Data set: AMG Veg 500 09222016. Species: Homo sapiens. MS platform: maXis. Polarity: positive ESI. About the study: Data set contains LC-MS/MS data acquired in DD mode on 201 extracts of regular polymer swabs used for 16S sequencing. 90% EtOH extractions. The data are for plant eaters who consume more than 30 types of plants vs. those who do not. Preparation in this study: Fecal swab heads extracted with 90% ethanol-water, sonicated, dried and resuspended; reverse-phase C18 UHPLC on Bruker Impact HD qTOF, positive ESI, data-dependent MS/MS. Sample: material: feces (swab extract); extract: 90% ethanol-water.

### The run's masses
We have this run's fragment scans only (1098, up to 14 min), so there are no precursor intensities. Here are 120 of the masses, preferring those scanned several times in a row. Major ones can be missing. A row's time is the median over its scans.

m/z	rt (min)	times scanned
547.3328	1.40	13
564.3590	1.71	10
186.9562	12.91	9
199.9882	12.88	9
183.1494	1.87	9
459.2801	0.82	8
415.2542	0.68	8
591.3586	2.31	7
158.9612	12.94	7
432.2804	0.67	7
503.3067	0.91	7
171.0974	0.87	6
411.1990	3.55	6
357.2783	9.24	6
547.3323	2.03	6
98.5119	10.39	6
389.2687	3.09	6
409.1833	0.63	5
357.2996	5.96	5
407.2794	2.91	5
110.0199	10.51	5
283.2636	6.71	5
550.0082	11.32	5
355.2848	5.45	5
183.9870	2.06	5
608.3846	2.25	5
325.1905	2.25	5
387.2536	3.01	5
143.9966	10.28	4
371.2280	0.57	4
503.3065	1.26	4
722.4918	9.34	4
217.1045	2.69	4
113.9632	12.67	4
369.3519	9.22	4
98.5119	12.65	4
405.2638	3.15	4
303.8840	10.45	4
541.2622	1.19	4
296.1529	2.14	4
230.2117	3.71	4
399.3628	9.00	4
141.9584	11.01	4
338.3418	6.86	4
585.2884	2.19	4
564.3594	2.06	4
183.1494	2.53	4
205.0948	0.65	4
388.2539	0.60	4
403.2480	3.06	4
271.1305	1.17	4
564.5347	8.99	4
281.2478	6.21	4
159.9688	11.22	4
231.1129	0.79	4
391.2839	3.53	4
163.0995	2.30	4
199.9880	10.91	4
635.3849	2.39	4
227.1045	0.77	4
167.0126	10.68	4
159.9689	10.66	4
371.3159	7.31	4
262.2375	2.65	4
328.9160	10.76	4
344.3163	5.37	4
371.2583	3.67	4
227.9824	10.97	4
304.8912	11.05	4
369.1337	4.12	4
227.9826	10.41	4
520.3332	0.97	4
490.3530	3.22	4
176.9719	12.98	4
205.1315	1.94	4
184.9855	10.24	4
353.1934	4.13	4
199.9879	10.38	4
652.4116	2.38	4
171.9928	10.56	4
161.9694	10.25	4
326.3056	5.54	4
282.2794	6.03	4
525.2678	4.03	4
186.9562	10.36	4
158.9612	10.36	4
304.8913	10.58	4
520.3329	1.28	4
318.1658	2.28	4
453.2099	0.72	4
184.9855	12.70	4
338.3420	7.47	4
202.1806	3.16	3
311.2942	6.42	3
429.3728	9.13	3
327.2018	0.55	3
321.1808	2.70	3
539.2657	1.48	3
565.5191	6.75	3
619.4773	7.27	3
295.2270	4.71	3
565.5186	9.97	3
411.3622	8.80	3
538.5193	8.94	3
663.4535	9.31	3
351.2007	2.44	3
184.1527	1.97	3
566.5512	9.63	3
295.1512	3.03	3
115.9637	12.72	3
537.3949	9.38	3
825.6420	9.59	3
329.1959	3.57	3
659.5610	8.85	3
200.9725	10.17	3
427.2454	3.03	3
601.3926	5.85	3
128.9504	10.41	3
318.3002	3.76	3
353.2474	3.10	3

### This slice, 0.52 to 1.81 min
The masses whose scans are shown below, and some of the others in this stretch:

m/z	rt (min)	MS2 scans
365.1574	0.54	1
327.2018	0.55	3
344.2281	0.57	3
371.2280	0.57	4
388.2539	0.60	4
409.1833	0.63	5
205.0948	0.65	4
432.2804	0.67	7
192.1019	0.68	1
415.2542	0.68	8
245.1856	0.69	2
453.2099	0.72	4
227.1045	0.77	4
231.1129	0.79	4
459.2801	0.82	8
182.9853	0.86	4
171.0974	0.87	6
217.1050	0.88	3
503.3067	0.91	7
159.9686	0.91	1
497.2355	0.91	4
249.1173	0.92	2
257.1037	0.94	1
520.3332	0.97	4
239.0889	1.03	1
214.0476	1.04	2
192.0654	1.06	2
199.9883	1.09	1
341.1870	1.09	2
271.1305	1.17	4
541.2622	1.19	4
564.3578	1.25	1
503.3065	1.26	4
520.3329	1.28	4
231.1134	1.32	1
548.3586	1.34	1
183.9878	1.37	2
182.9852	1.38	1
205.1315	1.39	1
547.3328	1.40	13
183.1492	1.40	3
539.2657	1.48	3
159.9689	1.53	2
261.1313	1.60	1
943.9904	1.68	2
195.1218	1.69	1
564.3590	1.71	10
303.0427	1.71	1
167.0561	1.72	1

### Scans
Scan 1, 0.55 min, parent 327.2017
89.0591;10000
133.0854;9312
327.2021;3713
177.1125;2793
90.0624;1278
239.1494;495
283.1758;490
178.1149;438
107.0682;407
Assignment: [M+H]+ of C14H30O8: heptaethylene glycol, OCCOCCOCCOCCOCCOCCOCCO, or an isomer much like it. (p = 0.95). Class: Organooxygen compounds.
Possible structures for C14H30O8 [M+H]+ (probability):
- 0.47 heptaethylene glycol, OCCOCCOCCOCCOCCOCCOCCO
- 0.53 none of these
Assigned peaks:
- 89.0591 = C4H9O2+
- 133.0854 = C6H13O3+ (C8H18O5 lost)
- 177.1125 = C8H17O4+ (C6H14O4 lost)
- 239.1494 = C10H23O6+ (C4H8O2 lost)
- 283.1758 = C12H27O7+ (C2H4O lost)
- 327.2021 = C14H31O8+ (precursor)

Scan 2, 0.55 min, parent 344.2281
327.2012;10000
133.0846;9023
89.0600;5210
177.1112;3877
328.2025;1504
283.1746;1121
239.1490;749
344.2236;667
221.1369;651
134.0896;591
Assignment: Appears at about the same time as scan 1, and together they fit one molecule, C14H30O8, as [M+H]+ there and [M+NH4]+ here. [M+NH4]+ of C14H30O8: heptaethylene glycol, OCCOCCOCCOCCOCCOCCOCCO, or an isomer much like it. (p = 0.94). Class: Organooxygen compounds.
Possible structures for C14H30O8 [M+NH4]+ (probability):
- 0.46 heptaethylene glycol, OCCOCCOCCOCCOCCOCCOCCO
- 0.54 none of these
Assigned peaks:
- 89.0600 = C4H9O2+
- 177.1112 = C8H17O4+
- 239.1490 = C10H23O6+ (C4H11NO2 lost)
- 283.1746 = C12H27O7+ (C2H7NO lost)
- 327.2012 = C14H31O8+ (NH3 lost)
- 344.2236 = C14H34NO8+ (precursor)

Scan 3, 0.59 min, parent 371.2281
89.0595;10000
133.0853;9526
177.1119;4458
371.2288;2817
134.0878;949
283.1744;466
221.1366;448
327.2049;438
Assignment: Octaethylene glycol, OCCOCCOCCOCCOCCOCCOCCOCCO; C16H34O9, [M+H]+. No standard was run. (p = 0.91). Class: Organooxygen compounds.
Possible structures for C16H34O9 [M+H]+ (probability):
- 0.91 Octaethylene glycol, OCCOCCOCCOCCOCCOCCOCCOCCO
- 0.09 none of these
Assigned peaks:
- 89.0595 = C4H9O2+ from *CCOCCO
- 133.0853 = C6H13O3+ from *CCOCCOCCO
- 177.1119 = C8H17O4+ from *CCOCCOCCOCCO
- 283.1744 = C12H27O7+ from *OCCOCCOCCOCCOCCOCCO
- 371.2288 = C16H35O9+ (precursor)

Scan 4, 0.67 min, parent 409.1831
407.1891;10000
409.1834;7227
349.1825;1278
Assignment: Comes out with scan 3, and the two masses fit one molecule, C16H34O9, as [M+H]+ there and [M+K]+ here. So this ion is probably C16H34KO9+.

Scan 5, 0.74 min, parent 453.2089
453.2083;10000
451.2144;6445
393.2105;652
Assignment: Composition C18H38KO10+; not identified further. Another ion of the same compound would help confirm this.

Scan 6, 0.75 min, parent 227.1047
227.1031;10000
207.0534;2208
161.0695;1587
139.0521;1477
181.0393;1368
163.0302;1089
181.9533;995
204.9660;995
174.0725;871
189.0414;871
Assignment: No confident match or formula.

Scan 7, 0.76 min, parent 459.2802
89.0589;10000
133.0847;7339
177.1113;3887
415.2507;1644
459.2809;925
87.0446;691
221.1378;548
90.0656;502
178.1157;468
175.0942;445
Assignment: [M+H]+ of C20H42O11, probably decaethylene glycol, OCCOCCOCCOCCOCCOCCOCCOCCOCCOCCO. A better scan would help confirm this. (p = 0.77).
Possible structures for C20H42O11 [M+H]+ (probability):
- 0.77 decaethylene glycol, OCCOCCOCCOCCOCCOCCOCCOCCOCCOCCO
- 0.23 none of these
Assigned peaks:
- 87.0446 = C4H7O2+
- 89.0589 = C4H9O2+ from *CCOCCO
- 177.1113 = C8H17O4+ from *CCOCCOCCOCCO
- 221.1378 = C10H21O5+ from *CCOCCOCCOCCOCCO
- 459.2809 = C20H43O11+ (precursor)

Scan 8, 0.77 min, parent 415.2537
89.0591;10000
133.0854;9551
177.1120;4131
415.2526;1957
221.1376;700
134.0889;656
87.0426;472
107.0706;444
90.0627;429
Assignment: Composition C18H39O10+; not identified further. (p = 0.99). Class: Organooxygen compounds.
Assigned peaks:
- 89.0591 = C4H9O2+
- 107.0706 = C4H11O3+
- 133.0854 = C6H13O3+
- 177.1120 = C8H17O4+
- 221.1376 = C10H21O5+ (C8H18O5 lost)
- 415.2526 = C18H39O10+ (precursor)

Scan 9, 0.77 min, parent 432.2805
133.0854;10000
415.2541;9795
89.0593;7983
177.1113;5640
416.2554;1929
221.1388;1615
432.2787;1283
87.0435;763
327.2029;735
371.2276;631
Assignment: [M+NH4]+ of C18H38O10, probably Nonaethylene glycol, OCCOCCOCCOCCOCCOCCOCCOCCOCCO. (p = 0.86).
Possible structures for C18H38O10 [M+NH4]+ (probability):
- 0.86 Nonaethylene glycol, OCCOCCOCCOCCOCCOCCOCCOCCOCCO
- 0.14 none of these
Assigned peaks:
- 87.0435 = C4H7O2+
- 89.0593 = C4H9O2+ from *CCOCCO
- 133.0854 = C6H13O3+ from *CCOCCOCCO
- 177.1113 = C8H17O4+ from *CCOCCOCCOCCO
- 221.1388 = C10H21O5+ from *CCOCCOCCOCCOCCO
- 371.2276 = C16H35O9+ from *OCCOCCOCCOCCOCCOCCOCCOCCO
- 415.2541 = C18H39O10+ (NH3 lost)
- 432.2787 = C18H42NO10+ (precursor)

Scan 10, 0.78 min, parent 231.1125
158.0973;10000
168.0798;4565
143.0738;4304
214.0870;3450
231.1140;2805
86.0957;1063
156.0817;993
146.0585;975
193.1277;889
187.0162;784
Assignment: Ion C13H15N2O2+, likely [M+H]+ of C13H14N2O2; structure open. A better scan would help confirm this. (p = 0.76).
Possible structures for C13H14N2O2 [M+H]+ (probability):
- 0.33 Tetrahydroharman-3-carboxylic acid, CC1NC(C(=O)O)Cc2c1[nH]c1ccccc21
- 0.67 none of these
Assigned peaks:
- 143.0738 = C10H9N+•
- 158.0973 = C11H12N+ (C2H3NO2 lost)
- 168.0798 = C12H10N+ (CH5NO2 lost)
- 214.0870 = C13H12NO2+ (NH3 lost)
- 231.1140 = C13H15N2O2+ (precursor)

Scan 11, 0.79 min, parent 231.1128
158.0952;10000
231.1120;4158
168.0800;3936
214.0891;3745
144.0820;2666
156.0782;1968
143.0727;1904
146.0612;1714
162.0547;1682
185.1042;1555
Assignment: Composition C13H15N2O2+; not identified further.

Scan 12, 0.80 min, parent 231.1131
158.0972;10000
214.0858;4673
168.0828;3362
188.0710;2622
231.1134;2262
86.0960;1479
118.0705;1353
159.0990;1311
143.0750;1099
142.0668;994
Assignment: Ion C13H15N2O2+, likely [M+H]+ of C13H14N2O2; structure open. A better scan would help confirm this. (p = 0.76).
Possible structures for C13H14N2O2 [M+H]+ (probability):
- 0.33 Tetrahydroharman-3-carboxylic acid, CC1NC(C(=O)O)Cc2c1[nH]c1ccccc21
- 0.67 none of these
Assigned peaks:
- 158.0972 = C11H12N+ (C2H3NO2 lost)
- 188.0710 = C11H10NO2+ (C2H5N lost)
- 214.0858 = C13H12NO2+ (NH3 lost)
- 231.1134 = C13H15N2O2+ (precursor)

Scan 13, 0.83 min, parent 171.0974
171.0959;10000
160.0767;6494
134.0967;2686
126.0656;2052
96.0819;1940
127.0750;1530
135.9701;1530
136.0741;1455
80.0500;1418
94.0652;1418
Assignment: Fragments with one fitting formula: 126.0656 C5H8N3O+, 80.0500 C5H6N+.

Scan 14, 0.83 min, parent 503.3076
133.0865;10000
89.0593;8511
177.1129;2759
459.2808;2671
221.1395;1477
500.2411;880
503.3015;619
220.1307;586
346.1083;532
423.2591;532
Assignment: [M+H]+ of C22H46O12, probably undecaethylene glycol, OCCOCCOCCOCCOCCOCCOCCOCCOCCOCCOCCO. (p = 0.79). Class: Organooxygen compounds. A better scan would help confirm this.
Possible structures for C22H46O12 [M+H]+ (probability):
- 0.79 undecaethylene glycol, OCCOCCOCCOCCOCCOCCOCCOCCOCCOCCOCCO
- 0.21 none of these
Assigned peaks:
- 89.0593 = C4H9O2+ from *CCOCCO
- 133.0865 = C6H13O3+ from *CCOCCOCCO
- 177.1129 = C8H17O4+ from *CCOCCOCCOCCO
- 423.2591 = C20H39O9+
- 459.2808 = C20H43O11+ (C2H4O lost)
- 503.3015 = C22H47O12+ (precursor)

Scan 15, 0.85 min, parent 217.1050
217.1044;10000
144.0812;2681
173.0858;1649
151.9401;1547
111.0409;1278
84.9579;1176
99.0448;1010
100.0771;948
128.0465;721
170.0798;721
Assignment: Ion formula probably C9H14N4NaO+. A better scan would help confirm this.

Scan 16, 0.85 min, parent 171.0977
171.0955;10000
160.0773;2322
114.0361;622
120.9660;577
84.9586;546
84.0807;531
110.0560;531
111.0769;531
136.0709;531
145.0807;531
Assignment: Losses from the precursor: C2H4O2 to 111.0769.

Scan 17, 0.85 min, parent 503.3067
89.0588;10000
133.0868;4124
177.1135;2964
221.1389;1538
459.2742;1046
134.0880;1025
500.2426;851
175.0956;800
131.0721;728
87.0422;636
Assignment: [M+H]+ of C22H46O12, probably undecaethylene glycol, OCCOCCOCCOCCOCCOCCOCCOCCOCCOCCOCCO. A better scan would help confirm this. (p = 0.79).
Possible structures for C22H46O12 [M+H]+ (probability):
- 0.79 undecaethylene glycol, OCCOCCOCCOCCOCCOCCOCCOCCOCCOCCOCCO
- 0.21 none of these
Assigned peaks:
- 89.0588 = C4H9O2+ from *CCOCCO
- 133.0868 = C6H13O3+ from *CCOCCOCCO
- 175.0956 = C8H15O4+
- 221.1389 = C10H21O5+ from *CCOCCOCCOCCOCCO

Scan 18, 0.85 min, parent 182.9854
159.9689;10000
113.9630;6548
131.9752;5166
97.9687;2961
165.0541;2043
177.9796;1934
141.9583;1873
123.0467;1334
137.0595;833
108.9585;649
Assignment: Reads as inorganic or metal-containing ion. (p = 0.80)

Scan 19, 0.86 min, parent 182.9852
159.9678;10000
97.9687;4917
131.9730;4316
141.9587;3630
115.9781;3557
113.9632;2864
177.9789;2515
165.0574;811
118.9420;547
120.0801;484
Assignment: Reads as inorganic or metal-containing ion. (p = 0.80)

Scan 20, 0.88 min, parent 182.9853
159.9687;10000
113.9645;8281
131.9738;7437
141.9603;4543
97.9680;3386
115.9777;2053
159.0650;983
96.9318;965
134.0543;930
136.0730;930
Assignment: Reads as inorganic or metal-containing ion. (p = 0.80)

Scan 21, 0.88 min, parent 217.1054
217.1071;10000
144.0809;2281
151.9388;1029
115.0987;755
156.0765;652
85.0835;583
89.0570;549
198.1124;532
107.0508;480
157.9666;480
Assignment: Ion formula probably C9H14N4NaO+. A better scan would help confirm this.

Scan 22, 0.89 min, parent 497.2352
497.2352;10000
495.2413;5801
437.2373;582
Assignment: Ion formula probably C20H42KO11+. Another ion of the same compound would help confirm this.

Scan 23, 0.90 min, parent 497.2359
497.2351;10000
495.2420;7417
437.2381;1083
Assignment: Composition C20H42KO11+; not identified further. Another ion of the same compound would help confirm this.

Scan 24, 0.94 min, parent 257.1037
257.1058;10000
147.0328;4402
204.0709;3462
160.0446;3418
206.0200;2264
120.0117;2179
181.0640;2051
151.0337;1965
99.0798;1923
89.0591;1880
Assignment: Fragments with one fitting formula: 89.0591 C4H9O2+. Possible markers: 89.0591 (polyethylene glycol unit).

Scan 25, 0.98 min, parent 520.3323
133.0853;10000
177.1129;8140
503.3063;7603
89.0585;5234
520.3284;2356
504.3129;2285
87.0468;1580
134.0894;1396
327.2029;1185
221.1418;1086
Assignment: Comes out with scan 14, and together they fit one molecule, C22H46O12, as [M+H]+ there and [M+NH4]+ here. [M+NH4]+ of C22H46O12, probably undecaethylene glycol, OCCOCCOCCOCCOCCOCCOCCOCCOCCOCCOCCO. A better scan would help confirm this. (p = 0.79).
Possible structures for C22H46O12 [M+NH4]+ (probability):
- 0.79 undecaethylene glycol, OCCOCCOCCOCCOCCOCCOCCOCCOCCOCCOCCO
- 0.05 CCOC(O)COCCOCCOCCOCCOCCOCCOCCOCCOCCO
- 0.16 none of these
Assigned peaks:
- 133.0853 = C6H13O3+ from *CCOCCOCCO
- 177.1129 = C8H17O4+ from *CCOCCOCCOCCO
- 221.1418 = C13H19NO2+•
- 503.3063 = C22H47O12+ (NH3 lost)
- 520.3284 = C22H50NO12+ (precursor)

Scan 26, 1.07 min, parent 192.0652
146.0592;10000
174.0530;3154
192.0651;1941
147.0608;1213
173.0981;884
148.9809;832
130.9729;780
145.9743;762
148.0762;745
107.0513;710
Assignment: Ion formula probably C10H10NO3+. This spectrum alone may not be enough to confirm it. (p = 0.63).
Possible structures for C10H9NO3 [M+H]+ (probability):
- 0.42 (2-oxo-2,3-dihydro-1H-indol-3-yl)acetic acid, O=C(O)CC1C(O)=Nc2ccccc21
- 0.58 none of these
Assigned peaks:
- 146.0592 = C9H8NO+ (CH2O2 lost)
- 148.0762 = C9H10NO+ (CO2 lost)
- 192.0651 = C10H10NO3+ (precursor)

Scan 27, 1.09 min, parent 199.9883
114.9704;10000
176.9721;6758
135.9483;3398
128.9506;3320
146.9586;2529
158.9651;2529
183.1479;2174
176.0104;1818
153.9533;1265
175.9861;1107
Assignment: Reads as inorganic or metal-containing ion. (p = 0.80)

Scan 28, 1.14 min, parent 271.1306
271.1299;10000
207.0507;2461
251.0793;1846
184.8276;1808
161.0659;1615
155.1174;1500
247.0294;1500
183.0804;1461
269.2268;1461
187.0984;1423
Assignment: Ion formula probably C15H20NaO3+. Much of the strong signal is not assigned to this ion.

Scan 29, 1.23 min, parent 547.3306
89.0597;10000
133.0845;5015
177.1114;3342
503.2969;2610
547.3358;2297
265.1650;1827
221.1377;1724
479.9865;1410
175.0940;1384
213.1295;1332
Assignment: [M+H]+ of C24H50O13, probably dodecaethylene glycol, OCCOCCOCCOCCOCCOCCOCCOCCOCCOCCOCCOCCO.

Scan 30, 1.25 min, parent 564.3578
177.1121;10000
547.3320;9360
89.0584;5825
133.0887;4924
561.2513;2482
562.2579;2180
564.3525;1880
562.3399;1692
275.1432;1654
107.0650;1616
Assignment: Ion formula probably C24H54NO13+.

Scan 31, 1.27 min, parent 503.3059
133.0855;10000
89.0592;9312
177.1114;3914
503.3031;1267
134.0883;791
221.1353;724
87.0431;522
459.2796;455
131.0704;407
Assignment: [M+H]+, C22H46O12, OCCOCCOCCOCCOCCOCCOCCOCCOCCOCCOCCO, undecaethylene glycol [level 2].
Assigned peaks:
- 87.0431 = C4H7O2+
- 89.0592 = C4H9O2+ from *CCOCCO
- 131.0704 = C6H11O3+
- 133.0855 = C6H13O3+ from *CCOCCOCCO
- 177.1114 = C8H17O4+ from *CCOCCOCCOCCO
- 503.3031 = C22H47O12+ (precursor)

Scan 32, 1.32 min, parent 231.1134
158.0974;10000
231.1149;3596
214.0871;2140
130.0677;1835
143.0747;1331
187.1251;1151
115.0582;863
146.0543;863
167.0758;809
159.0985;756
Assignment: Ion C13H15N2O2+, likely [M+H]+ of C13H14N2O2; structure open.

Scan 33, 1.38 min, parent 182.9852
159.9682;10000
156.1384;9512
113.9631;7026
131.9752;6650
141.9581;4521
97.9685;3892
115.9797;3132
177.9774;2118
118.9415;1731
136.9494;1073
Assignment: Reads as inorganic or metal-containing ion. (p = 0.80)

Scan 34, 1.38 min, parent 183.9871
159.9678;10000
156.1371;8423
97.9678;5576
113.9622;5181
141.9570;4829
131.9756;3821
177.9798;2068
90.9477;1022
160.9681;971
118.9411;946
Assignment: Reads as inorganic or metal-containing ion. (p = 0.80)

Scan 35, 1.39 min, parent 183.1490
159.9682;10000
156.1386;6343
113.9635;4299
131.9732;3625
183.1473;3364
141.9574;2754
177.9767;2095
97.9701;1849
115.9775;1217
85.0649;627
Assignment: Ion C10H19N2O+, likely [M+H]+ of C10H18N2O; structure open. Much of the strong signal is not assigned to this ion.

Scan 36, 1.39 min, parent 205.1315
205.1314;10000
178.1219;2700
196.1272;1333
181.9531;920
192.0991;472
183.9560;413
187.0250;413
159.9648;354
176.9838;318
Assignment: Elutes with scan 35, and together they fit one molecule, C10H18N2O, as [M+H]+ there and [M+Na]+ here. The ion is then C10H18N2NaO+.

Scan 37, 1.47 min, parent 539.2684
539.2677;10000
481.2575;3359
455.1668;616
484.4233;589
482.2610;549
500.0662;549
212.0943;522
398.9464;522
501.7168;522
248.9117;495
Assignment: Unknown.

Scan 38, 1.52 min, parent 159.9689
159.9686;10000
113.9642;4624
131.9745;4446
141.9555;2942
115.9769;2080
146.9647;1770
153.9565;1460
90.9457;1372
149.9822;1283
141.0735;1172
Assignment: Reads as inorganic or metal-containing ion. (p = 0.65)

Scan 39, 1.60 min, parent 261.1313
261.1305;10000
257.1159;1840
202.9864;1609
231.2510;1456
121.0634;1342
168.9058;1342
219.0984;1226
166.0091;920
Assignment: Ion formula probably C10H22NaO6+. Another ion of the same compound would help confirm this.

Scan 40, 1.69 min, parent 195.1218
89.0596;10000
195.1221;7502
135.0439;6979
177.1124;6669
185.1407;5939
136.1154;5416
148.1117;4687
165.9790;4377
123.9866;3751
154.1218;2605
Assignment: Fragments with one fitting formula: 89.0596 C4H9O2+. Possible markers: 89.0596 (polyethylene glycol unit).

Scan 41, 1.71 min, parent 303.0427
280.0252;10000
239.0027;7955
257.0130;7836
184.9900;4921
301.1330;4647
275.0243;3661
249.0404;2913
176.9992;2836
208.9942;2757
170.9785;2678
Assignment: Not annotated.

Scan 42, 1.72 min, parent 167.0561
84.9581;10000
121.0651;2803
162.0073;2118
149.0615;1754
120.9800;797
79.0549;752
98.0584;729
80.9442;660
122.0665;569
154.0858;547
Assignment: Fragments with one fitting formula: 121.0651 C8H9O+.

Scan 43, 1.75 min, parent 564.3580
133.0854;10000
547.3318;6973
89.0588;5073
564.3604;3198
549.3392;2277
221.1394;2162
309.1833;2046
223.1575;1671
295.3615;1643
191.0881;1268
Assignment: [M+NH4]+ of C24H50O13, probably dodecaethylene glycol, OCCOCCOCCOCCOCCOCCOCCOCCOCCOCCOCCOCCO. (p = 0.85). Class: Organooxygen compounds.
Possible structures for C24H50O13 [M+NH4]+ (probability):
- 0.85 dodecaethylene glycol, OCCOCCOCCOCCOCCOCCOCCOCCOCCOCCOCCOCCO
- 0.15 none of these
Assigned peaks:
- 89.0588 = C4H9O2+ from *CCOCCO
- 133.0854 = C6H13O3+ from *CCOCCOCCO
- 223.1575 = C13H21NO2+•
- 309.1833 = C21H25O2+
- 547.3318 = C24H51O13+ (NH3 lost)
- 564.3604 = C24H54NO13+ (precursor)

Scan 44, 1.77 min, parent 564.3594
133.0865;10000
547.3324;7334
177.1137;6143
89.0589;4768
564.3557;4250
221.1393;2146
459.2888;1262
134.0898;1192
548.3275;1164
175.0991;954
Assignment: Ion formula probably C24H54NO13+. A better scan would help confirm this. (p = 0.89).
Assigned peaks:
- 89.0589 = C4H9O2+
- 133.0865 = C6H13O3+
- 177.1137 = C11H15NO+•
- 547.3324 = C24H51O13+ (NH3 lost)
- 548.3275 = C23H50NO13+ (CH4 lost)
- 564.3557 = C24H54NO13+ (precursor)

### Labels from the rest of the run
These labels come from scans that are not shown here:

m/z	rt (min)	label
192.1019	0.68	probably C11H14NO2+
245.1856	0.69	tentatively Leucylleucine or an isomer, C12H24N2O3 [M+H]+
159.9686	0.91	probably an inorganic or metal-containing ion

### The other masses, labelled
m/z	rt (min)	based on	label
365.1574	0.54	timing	probably [M+K]+ of the molecule that gives 327.2018 (heptaethylene glycol or an isomer), usually a lab contaminant
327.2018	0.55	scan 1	heptaethylene glycol or an isomer, C14H30O8 [M+H]+, usually a lab contaminant
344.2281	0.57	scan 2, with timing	probably [M+NH4]+ of the molecule that gives 327.2018 (heptaethylene glycol or an isomer), usually a lab contaminant
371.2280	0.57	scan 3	Octaethylene glycol, C16H34O9 [M+H]+, usually a lab contaminant
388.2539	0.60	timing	probably [M+NH4]+ of the molecule that gives 371.2280 (Octaethylene glycol), usually a lab contaminant
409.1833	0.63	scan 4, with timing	probably [M+K]+ of the molecule that gives 371.2280 (Octaethylene glycol), usually a lab contaminant
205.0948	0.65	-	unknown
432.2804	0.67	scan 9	likely Nonaethylene glycol, C18H38O10 [M+NH4]+, usually a lab contaminant
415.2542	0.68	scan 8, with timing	probably [M+H]+ of the molecule that gives 432.2804 (likely Nonaethylene glycol), usually a lab contaminant
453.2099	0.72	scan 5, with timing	probably [M+K]+ of the molecule that gives 432.2804 (likely Nonaethylene glycol), usually a lab contaminant
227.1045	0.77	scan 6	unknown
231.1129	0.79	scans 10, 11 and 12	probably C13H14N2O2 [M+H]+
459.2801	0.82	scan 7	likely decaethylene glycol, C20H42O11 [M+H]+, usually a lab contaminant
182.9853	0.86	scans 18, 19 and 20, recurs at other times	probably an inorganic or metal-containing ion (perhaps background, or a peak's tail)
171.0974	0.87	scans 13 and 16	unknown
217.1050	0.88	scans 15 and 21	tentatively C9H14N4NaO+
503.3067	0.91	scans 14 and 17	likely undecaethylene glycol, C22H46O12 [M+H]+, usually a lab contaminant
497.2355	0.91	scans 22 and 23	tentatively C20H42KO11+
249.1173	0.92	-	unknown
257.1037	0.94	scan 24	unknown
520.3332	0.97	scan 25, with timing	probably [M+NH4]+ of the molecule that gives 503.3067 (likely undecaethylene glycol), usually a lab contaminant
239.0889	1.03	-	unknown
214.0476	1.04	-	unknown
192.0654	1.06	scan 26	tentatively C10H10NO3+
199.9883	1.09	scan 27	probably an inorganic or metal-containing ion
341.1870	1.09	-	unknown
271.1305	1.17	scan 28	tentatively C15H20NaO3+ (the spectrum may be mixed)
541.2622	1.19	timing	probably [M+K]+ of the molecule that gives 503.3065 (putatively undecaethylene glycol), usually a lab contaminant
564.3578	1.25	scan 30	tentatively C24H54NO13+
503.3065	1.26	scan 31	putatively undecaethylene glycol, C22H46O12 [M+H]+, usually a lab contaminant
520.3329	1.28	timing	probably [M+NH4]+ of the molecule that gives 503.3065 (putatively undecaethylene glycol), usually a lab contaminant
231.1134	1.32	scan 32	probably C13H14N2O2 [M+H]+
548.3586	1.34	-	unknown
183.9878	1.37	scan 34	probably an inorganic or metal-containing ion
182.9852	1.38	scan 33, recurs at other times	probably an inorganic or metal-containing ion (perhaps background, or a peak's tail)
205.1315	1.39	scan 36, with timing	probably [M+Na]+ of the molecule that gives 183.1492 (C10H18N2O)
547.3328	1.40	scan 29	likely dodecaethylene glycol, C24H50O13 [M+H]+, usually a lab contaminant
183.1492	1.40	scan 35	probably C10H18N2O [M+H]+ (the spectrum may be mixed)
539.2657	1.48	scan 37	unknown
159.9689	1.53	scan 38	probably an inorganic or metal-containing ion
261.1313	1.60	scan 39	tentatively C10H22NaO6+
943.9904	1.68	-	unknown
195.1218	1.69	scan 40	unknown
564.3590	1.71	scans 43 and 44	likely dodecaethylene glycol, C24H50O13 [M+NH4]+, usually a lab contaminant
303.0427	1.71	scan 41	unknown
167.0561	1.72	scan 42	unknown

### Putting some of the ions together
- At 0.55 min, 3 masses probably come from one molecule, heptaethylene glycol or an isomer (C14H30O8), usually a lab contaminant: 327.2018 [M+H]+, 344.2281 [M+NH4]+ and 365.1574 [M+K]+.
- At 0.57 min, 3 masses probably come from one molecule, Octaethylene glycol (C16H34O9), usually a lab contaminant: 371.2280 [M+H]+, 388.2539 [M+NH4]+ and 409.1833 [M+K]+.
- At 0.67 min, 3 masses probably come from one molecule, likely Nonaethylene glycol (C18H38O10), usually a lab contaminant: 432.2804 [M+NH4]+, 415.2542 [M+H]+ and 453.2099 [M+K]+.
- At 0.91 min, 2 masses probably come from one molecule, likely undecaethylene glycol (C22H46O12), usually a lab contaminant: 503.3067 [M+H]+ and 520.3332 [M+NH4]+.
- At 1.26 min, 3 masses probably come from one molecule, putatively undecaethylene glycol (C22H46O12), usually a lab contaminant: 503.3065 [M+H]+, 520.3329 [M+NH4]+ and 541.2622 [M+K]+.
- At 1.40 min, 2 masses probably come from one molecule, C10H18N2O: 183.1492 [M+H]+ and 205.1315 [M+Na]+.